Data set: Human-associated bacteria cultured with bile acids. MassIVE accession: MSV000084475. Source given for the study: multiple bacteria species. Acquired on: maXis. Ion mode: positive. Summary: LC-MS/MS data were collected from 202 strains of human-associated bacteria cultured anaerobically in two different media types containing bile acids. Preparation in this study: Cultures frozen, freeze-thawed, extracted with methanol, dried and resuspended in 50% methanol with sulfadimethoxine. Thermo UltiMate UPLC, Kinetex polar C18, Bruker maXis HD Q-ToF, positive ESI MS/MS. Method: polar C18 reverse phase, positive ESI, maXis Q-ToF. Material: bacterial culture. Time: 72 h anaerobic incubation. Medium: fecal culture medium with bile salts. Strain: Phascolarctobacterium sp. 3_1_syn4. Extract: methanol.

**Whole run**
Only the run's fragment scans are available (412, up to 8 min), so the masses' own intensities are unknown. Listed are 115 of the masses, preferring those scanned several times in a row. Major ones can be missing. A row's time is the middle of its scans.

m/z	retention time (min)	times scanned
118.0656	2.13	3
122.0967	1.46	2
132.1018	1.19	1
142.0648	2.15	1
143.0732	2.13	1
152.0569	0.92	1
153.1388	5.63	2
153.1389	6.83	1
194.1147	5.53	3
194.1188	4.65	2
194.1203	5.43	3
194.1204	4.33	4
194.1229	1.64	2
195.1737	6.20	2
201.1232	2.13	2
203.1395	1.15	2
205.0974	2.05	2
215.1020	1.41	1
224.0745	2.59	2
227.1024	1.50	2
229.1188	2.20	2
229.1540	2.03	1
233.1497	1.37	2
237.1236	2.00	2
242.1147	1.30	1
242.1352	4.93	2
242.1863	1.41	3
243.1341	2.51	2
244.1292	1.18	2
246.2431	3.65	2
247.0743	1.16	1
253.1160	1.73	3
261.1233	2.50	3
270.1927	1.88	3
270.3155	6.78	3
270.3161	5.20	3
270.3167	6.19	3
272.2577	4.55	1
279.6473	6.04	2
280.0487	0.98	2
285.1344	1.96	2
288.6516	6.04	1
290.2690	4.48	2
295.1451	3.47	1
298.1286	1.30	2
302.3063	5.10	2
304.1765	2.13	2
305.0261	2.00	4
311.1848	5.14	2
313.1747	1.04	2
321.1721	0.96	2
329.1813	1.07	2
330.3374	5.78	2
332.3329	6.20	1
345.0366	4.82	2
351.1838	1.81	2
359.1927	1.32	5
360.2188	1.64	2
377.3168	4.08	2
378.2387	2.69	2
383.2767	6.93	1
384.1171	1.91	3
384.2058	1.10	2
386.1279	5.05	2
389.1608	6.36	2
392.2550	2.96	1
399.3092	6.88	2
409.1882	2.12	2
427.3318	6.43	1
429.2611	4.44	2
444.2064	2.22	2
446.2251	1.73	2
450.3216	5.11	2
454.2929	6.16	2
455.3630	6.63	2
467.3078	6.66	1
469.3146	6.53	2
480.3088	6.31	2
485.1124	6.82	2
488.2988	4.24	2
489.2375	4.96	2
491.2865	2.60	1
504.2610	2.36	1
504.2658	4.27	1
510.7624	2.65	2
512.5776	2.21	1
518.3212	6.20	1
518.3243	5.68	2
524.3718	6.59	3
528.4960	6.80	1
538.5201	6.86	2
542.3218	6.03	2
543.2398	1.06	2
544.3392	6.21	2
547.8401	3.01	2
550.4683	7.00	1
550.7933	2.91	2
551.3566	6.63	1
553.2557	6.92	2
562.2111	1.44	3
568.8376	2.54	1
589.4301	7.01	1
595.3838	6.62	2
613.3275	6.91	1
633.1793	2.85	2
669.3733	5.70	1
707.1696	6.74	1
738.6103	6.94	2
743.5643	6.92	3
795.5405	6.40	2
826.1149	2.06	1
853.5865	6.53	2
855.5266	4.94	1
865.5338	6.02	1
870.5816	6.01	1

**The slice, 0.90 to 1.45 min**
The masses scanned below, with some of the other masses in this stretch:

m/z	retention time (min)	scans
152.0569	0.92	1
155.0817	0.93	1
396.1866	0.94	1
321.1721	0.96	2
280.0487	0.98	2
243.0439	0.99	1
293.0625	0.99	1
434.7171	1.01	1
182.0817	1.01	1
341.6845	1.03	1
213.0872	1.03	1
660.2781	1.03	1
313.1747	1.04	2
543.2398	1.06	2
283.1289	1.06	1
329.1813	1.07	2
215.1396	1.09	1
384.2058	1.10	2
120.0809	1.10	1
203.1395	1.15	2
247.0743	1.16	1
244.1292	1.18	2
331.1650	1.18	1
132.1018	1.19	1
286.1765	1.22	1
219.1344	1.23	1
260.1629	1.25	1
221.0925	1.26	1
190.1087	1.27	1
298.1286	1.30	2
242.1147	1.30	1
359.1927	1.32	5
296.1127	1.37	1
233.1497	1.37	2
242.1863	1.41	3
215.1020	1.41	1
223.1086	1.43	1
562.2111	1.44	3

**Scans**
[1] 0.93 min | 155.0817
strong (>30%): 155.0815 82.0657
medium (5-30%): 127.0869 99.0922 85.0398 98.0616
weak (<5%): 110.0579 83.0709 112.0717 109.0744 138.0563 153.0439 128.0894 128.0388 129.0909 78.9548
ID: Ion formula C7H11N2O2+; adduct and structure open. This scan alone may not settle the call.
Ranked candidates for C7H10N2O2 [M+H]+: Cyclo-prolylglycine, O=C1NCC(=O)N2CCCC12, p=0.21; 3-propan-2-ylidenepiperazine-2,5-dione, CC(C)=C1NC(=O)CNC1=O, p=0.07; 3-prop-2-enylpiperazine-2,5-dione, C=CCC1NC(=O)CNC1=O, p=0.04; something else, p=0.68

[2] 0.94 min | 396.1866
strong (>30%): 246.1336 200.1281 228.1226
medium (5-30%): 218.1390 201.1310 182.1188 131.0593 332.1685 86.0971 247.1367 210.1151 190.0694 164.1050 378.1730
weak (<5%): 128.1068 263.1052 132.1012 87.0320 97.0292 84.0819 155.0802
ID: C16H30NO10+; most likely C16H29NO10 as [M+H]+. No structure assigned.

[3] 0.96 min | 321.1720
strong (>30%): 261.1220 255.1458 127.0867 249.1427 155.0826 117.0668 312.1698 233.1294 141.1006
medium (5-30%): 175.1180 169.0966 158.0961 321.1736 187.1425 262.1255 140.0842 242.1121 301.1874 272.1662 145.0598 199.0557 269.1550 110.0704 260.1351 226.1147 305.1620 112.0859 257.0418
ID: Low-mass fragments fit 158.0961 C11H12N+.

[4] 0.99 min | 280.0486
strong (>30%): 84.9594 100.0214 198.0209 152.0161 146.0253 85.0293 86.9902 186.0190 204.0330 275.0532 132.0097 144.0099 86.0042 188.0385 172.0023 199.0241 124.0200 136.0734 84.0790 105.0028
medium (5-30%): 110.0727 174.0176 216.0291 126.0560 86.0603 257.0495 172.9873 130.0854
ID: Ion formula probably C9H14NO7S+. This scan alone may not settle the call.

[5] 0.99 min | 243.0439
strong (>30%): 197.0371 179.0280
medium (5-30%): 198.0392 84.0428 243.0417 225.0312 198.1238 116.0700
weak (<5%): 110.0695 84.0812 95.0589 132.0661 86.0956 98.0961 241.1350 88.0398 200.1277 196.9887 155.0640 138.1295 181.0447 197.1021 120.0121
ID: Ion formula probably C9H11N2O4S+.

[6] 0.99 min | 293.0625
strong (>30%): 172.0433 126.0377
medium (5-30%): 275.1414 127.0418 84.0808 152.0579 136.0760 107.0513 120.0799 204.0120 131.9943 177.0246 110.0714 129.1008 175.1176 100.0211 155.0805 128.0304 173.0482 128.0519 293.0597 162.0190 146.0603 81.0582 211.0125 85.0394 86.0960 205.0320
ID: Candidate ion formulas, none certain: C10H17N2O4S2+, score 0.08. Low-mass fragments fit 86.0960 C5H12N+, 85.0394 C3H5N2O+, 84.0808 C5H10N+.

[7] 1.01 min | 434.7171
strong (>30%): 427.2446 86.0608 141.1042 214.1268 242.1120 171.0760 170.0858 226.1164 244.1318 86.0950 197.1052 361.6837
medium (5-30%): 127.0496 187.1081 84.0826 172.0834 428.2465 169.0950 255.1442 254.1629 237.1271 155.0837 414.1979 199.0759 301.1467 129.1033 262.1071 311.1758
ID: Low-mass fragments fit 171.0760 C7H11N2O3+, 129.1033 C6H13N2O+, 127.0496 C5H7N2O2+, 86.0608 C4H8NO+.

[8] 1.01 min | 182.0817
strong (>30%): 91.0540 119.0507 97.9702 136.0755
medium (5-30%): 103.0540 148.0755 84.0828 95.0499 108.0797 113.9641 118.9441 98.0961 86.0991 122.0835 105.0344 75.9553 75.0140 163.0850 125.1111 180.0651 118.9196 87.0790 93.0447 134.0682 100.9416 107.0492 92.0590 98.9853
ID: C9H12NO3+; most likely C9H11NO3 as [M+H]+. No structure assigned.

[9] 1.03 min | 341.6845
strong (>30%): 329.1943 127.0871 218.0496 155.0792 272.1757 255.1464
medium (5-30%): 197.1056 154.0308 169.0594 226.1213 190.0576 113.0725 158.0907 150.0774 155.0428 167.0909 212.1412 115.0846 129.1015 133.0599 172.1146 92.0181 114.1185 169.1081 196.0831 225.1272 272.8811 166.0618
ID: Low-mass fragments fit 127.0871 C6H11N2O+.

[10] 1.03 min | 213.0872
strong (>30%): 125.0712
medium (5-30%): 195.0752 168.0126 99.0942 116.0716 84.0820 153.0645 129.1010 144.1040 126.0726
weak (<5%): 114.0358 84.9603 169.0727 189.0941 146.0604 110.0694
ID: Ion formula probably C9H13N2O4+.
Ranked candidates: Aspartyl-proline, NC(CC(=O)O)C(=O)N1CCCC1C(=O)O as [M+H-H2O]+, p=0.09; CC(=O)NC(Cc1cc(C)on1)C(=O)O as [M+H]+ (in silico), p=0.07; something else, p=0.84

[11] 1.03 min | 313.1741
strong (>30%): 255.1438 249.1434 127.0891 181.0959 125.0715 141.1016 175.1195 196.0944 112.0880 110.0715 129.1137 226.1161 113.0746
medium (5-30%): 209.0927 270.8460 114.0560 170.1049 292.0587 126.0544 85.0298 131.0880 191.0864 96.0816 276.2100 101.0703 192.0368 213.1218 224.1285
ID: Low-mass fragments fit 114.0560 C5H8NO2+, 101.0703 C4H9N2O+, 96.0816 C6H10N+.

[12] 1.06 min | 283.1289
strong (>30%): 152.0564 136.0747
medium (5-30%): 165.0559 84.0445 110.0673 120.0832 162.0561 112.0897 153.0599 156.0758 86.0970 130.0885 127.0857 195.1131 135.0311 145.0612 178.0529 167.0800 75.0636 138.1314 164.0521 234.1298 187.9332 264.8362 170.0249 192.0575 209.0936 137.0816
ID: Ion formula C13H19N2O5+; adduct and structure open. This scan alone may not settle the call.

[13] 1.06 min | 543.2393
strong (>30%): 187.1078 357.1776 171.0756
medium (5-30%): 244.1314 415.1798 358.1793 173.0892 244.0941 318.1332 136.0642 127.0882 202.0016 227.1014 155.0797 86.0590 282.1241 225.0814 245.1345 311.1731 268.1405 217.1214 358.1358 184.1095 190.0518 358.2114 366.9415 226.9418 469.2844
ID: C22H35N6O10+; most likely C22H34N6O10 as [M+H]+. No structure assigned. This scan alone may not settle the call.

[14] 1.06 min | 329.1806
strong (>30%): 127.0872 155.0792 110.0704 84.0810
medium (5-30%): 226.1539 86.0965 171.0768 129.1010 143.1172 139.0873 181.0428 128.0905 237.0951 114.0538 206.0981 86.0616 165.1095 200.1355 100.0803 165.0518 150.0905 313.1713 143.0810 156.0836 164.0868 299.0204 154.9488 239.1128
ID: Ion formula probably C14H25N4O5+. This scan alone may not settle the call.

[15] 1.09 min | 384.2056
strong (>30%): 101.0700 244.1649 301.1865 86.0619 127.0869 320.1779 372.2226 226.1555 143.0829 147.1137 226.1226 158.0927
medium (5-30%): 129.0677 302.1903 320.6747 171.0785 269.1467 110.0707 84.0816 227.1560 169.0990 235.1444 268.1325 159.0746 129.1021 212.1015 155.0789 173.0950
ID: Low-mass fragments fit 127.0869 C6H11N2O+, 110.0707 C5H8N3+, 84.0816 C5H10N+. Possible markers: 110.0707 (histidine immonium), 84.0816 (lysine or pipecolate immonium).

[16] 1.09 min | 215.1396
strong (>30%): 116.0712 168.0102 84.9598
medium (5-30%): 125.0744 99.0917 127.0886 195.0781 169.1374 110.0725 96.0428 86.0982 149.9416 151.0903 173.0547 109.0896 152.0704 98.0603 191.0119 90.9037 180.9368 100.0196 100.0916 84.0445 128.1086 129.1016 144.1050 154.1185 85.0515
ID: C10H19N2O3+; most likely C10H18N2O3 as [M+H]+. No structure assigned. Much of the strong signal is not assigned to this ion.

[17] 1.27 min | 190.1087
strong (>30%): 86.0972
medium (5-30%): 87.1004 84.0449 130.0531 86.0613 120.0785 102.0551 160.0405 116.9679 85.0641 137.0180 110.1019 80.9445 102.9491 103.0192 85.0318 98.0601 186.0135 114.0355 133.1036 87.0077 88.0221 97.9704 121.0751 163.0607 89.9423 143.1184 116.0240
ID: Ion formula C8H16NO4+; adduct and structure open. This scan alone may not settle the call.

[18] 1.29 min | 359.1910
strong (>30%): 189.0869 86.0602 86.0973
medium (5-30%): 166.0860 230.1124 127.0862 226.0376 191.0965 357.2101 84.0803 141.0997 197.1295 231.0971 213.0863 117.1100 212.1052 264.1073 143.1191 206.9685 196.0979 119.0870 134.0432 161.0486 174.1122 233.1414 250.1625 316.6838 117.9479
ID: Ion formula probably C15H27N4O6+. This scan alone may not settle the call.
Ranked candidates for C15H26N4O6 [M+H]+: CCC(C)C(NC(=O)CNC(=O)CNC(=O)C(C)NC(C)=O)C(=O)O (in silico), p=0.07; COC(=O)C(C)NC(=O)C(C)NC(=O)C(C)NC(=O)C(C)NC(C)=O, p=0.03; something else, p=0.90

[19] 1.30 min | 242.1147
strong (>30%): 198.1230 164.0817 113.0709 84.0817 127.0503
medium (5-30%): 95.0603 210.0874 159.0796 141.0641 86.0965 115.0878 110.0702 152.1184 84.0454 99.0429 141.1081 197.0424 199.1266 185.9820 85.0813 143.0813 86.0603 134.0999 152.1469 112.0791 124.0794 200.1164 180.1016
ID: Low-mass fragments fit 127.0503 C5H7N2O2+, 113.0709 C5H9N2O+, 95.0603 C5H7N2+, 86.0965 C5H12N+, 84.0817 C5H10N+. Possible markers: 86.0965 (leucine or isoleucine immonium), 84.0817 (lysine or pipecolate immonium).

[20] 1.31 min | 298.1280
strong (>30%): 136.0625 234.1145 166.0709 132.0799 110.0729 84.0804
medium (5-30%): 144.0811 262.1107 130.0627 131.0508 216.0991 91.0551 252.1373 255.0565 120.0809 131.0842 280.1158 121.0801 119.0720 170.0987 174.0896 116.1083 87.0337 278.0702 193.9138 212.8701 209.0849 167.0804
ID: Ion formula C14H20NO6+; adduct and structure open. This scan alone may not settle the call.

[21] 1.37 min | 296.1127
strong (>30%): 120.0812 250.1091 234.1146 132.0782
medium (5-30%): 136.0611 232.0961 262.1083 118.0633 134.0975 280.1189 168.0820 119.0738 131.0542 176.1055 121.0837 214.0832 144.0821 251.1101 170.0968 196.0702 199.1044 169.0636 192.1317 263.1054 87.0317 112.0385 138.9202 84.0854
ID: C14H18NO6+; most likely C14H17NO6 as [M+H]+. No structure assigned.
Ranked candidates for C14H17NO6 [M+H]+: 2-[[(1R)-1-carboxy-2-phenylethyl]amino]pentanedioic acid, O=C(O)CCC(NC(Cc1ccccc1)C(=O)O)C(=O)O, p=0.19; something else, p=0.81

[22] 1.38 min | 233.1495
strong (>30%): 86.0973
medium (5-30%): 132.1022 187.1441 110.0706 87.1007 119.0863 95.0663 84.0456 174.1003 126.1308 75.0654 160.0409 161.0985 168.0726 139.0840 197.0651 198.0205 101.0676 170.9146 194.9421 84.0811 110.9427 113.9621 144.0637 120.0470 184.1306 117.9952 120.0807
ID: C10H21N2O4+; most likely C10H20N2O4 as [M+H]+. No structure assigned. Likely class: Carboxylic acids and derivatives.

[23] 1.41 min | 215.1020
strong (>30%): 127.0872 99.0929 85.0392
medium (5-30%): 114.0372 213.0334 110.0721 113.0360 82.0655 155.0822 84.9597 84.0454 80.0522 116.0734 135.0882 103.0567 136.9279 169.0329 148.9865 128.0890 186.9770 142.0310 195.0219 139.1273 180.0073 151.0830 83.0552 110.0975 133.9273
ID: Ion formula probably C9H15N2O4+.

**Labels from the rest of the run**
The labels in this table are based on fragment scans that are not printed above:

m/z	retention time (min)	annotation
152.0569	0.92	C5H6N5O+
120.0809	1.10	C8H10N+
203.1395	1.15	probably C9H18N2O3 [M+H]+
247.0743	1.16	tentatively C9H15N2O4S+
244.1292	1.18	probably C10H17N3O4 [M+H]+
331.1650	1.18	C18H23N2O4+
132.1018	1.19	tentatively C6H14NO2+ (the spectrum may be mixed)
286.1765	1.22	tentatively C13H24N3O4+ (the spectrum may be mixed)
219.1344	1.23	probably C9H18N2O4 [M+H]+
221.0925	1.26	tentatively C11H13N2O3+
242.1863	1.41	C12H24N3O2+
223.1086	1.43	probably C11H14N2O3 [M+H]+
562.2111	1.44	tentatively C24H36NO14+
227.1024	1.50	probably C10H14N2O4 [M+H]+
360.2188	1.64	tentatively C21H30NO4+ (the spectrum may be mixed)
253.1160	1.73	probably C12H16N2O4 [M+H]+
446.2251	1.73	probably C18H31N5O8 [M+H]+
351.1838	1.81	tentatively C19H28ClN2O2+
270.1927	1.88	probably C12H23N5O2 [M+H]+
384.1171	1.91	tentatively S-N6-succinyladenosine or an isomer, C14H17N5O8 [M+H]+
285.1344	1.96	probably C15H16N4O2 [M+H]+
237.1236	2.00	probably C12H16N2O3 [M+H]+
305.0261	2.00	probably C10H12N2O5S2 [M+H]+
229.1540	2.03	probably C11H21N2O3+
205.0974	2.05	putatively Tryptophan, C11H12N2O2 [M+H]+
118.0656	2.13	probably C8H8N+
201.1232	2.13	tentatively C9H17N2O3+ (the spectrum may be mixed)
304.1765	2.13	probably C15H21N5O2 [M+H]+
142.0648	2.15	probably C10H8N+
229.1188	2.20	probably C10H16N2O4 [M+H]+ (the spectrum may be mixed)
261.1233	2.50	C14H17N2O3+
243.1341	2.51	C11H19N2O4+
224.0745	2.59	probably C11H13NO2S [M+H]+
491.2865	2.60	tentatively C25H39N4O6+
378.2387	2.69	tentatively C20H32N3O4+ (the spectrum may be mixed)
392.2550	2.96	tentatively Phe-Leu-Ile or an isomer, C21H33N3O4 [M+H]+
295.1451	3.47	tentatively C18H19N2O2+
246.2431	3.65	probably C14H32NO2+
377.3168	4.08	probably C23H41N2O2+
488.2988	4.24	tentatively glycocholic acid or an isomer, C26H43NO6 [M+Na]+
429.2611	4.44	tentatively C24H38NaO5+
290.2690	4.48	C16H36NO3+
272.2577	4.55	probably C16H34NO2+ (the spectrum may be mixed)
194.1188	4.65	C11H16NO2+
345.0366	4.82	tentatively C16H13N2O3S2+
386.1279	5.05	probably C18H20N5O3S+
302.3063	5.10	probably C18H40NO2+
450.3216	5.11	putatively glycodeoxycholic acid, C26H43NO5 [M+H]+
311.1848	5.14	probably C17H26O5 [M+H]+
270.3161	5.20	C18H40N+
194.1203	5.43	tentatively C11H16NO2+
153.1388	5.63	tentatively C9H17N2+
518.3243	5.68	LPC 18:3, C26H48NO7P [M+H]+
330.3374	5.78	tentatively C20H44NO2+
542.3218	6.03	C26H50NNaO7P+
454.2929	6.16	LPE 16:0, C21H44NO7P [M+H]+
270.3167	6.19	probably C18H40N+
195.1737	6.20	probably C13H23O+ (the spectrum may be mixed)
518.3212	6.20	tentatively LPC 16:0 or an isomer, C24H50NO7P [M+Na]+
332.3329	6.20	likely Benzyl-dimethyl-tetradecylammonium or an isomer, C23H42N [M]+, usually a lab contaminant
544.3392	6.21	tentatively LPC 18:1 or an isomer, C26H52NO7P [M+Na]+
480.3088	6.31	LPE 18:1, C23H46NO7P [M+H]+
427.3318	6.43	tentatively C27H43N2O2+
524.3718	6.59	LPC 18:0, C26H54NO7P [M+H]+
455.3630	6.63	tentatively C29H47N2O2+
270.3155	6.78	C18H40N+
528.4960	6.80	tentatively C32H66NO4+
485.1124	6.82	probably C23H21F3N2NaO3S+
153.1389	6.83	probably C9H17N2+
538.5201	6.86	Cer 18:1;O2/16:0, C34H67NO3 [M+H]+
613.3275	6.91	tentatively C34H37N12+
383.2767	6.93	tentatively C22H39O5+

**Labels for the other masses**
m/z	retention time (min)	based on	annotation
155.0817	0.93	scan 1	probably C7H11N2O2+
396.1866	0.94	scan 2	probably C16H29NO10 [M+H]+
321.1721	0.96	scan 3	not assigned
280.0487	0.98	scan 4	tentatively C9H14NO7S+
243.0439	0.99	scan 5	tentatively C9H11N2O4S+
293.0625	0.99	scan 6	not assigned
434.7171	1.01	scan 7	not assigned
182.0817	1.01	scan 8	probably C9H11NO3 [M+H]+
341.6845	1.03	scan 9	not assigned
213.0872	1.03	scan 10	tentatively C9H13N2O4+
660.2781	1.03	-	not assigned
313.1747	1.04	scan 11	not assigned
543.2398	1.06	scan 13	probably C22H34N6O10 [M+H]+
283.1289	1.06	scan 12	probably C13H19N2O5+
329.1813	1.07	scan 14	tentatively C14H25N4O5+
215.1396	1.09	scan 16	probably C10H18N2O3 [M+H]+ (the spectrum may be mixed)
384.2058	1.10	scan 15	not assigned
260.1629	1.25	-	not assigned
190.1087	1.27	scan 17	probably C8H16NO4+
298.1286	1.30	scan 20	probably C14H20NO6+
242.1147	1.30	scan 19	not assigned
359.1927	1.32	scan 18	tentatively C15H27N4O6+
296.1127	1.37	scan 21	probably C14H17NO6 [M+H]+
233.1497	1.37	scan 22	probably C10H20N2O4 [M+H]+
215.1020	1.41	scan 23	tentatively C9H15N2O4+
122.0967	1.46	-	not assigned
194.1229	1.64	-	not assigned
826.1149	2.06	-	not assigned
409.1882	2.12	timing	probably [2M+H]+ of the molecule that gives 205.0974 (putatively Tryptophan)
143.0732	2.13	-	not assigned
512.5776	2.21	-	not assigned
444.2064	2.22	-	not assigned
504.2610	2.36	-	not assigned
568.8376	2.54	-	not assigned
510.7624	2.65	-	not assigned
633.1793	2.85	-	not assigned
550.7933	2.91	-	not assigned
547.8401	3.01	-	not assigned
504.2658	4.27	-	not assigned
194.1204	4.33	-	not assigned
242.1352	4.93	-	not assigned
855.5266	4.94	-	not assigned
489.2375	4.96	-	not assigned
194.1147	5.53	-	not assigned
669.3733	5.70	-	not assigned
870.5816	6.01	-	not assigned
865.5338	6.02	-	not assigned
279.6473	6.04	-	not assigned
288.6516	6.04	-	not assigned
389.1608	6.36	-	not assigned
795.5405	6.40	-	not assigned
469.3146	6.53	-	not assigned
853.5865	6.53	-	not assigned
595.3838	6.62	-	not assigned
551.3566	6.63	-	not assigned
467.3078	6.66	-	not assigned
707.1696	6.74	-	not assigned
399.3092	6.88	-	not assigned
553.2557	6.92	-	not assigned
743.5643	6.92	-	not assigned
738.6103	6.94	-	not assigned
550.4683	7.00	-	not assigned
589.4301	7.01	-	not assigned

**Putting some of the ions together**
- At 2.05 min, 2 masses probably come from one molecule, putatively Tryptophan (C11H12N2O2): 205.0974 [M+H]+ and 409.1882 [2M+H]+.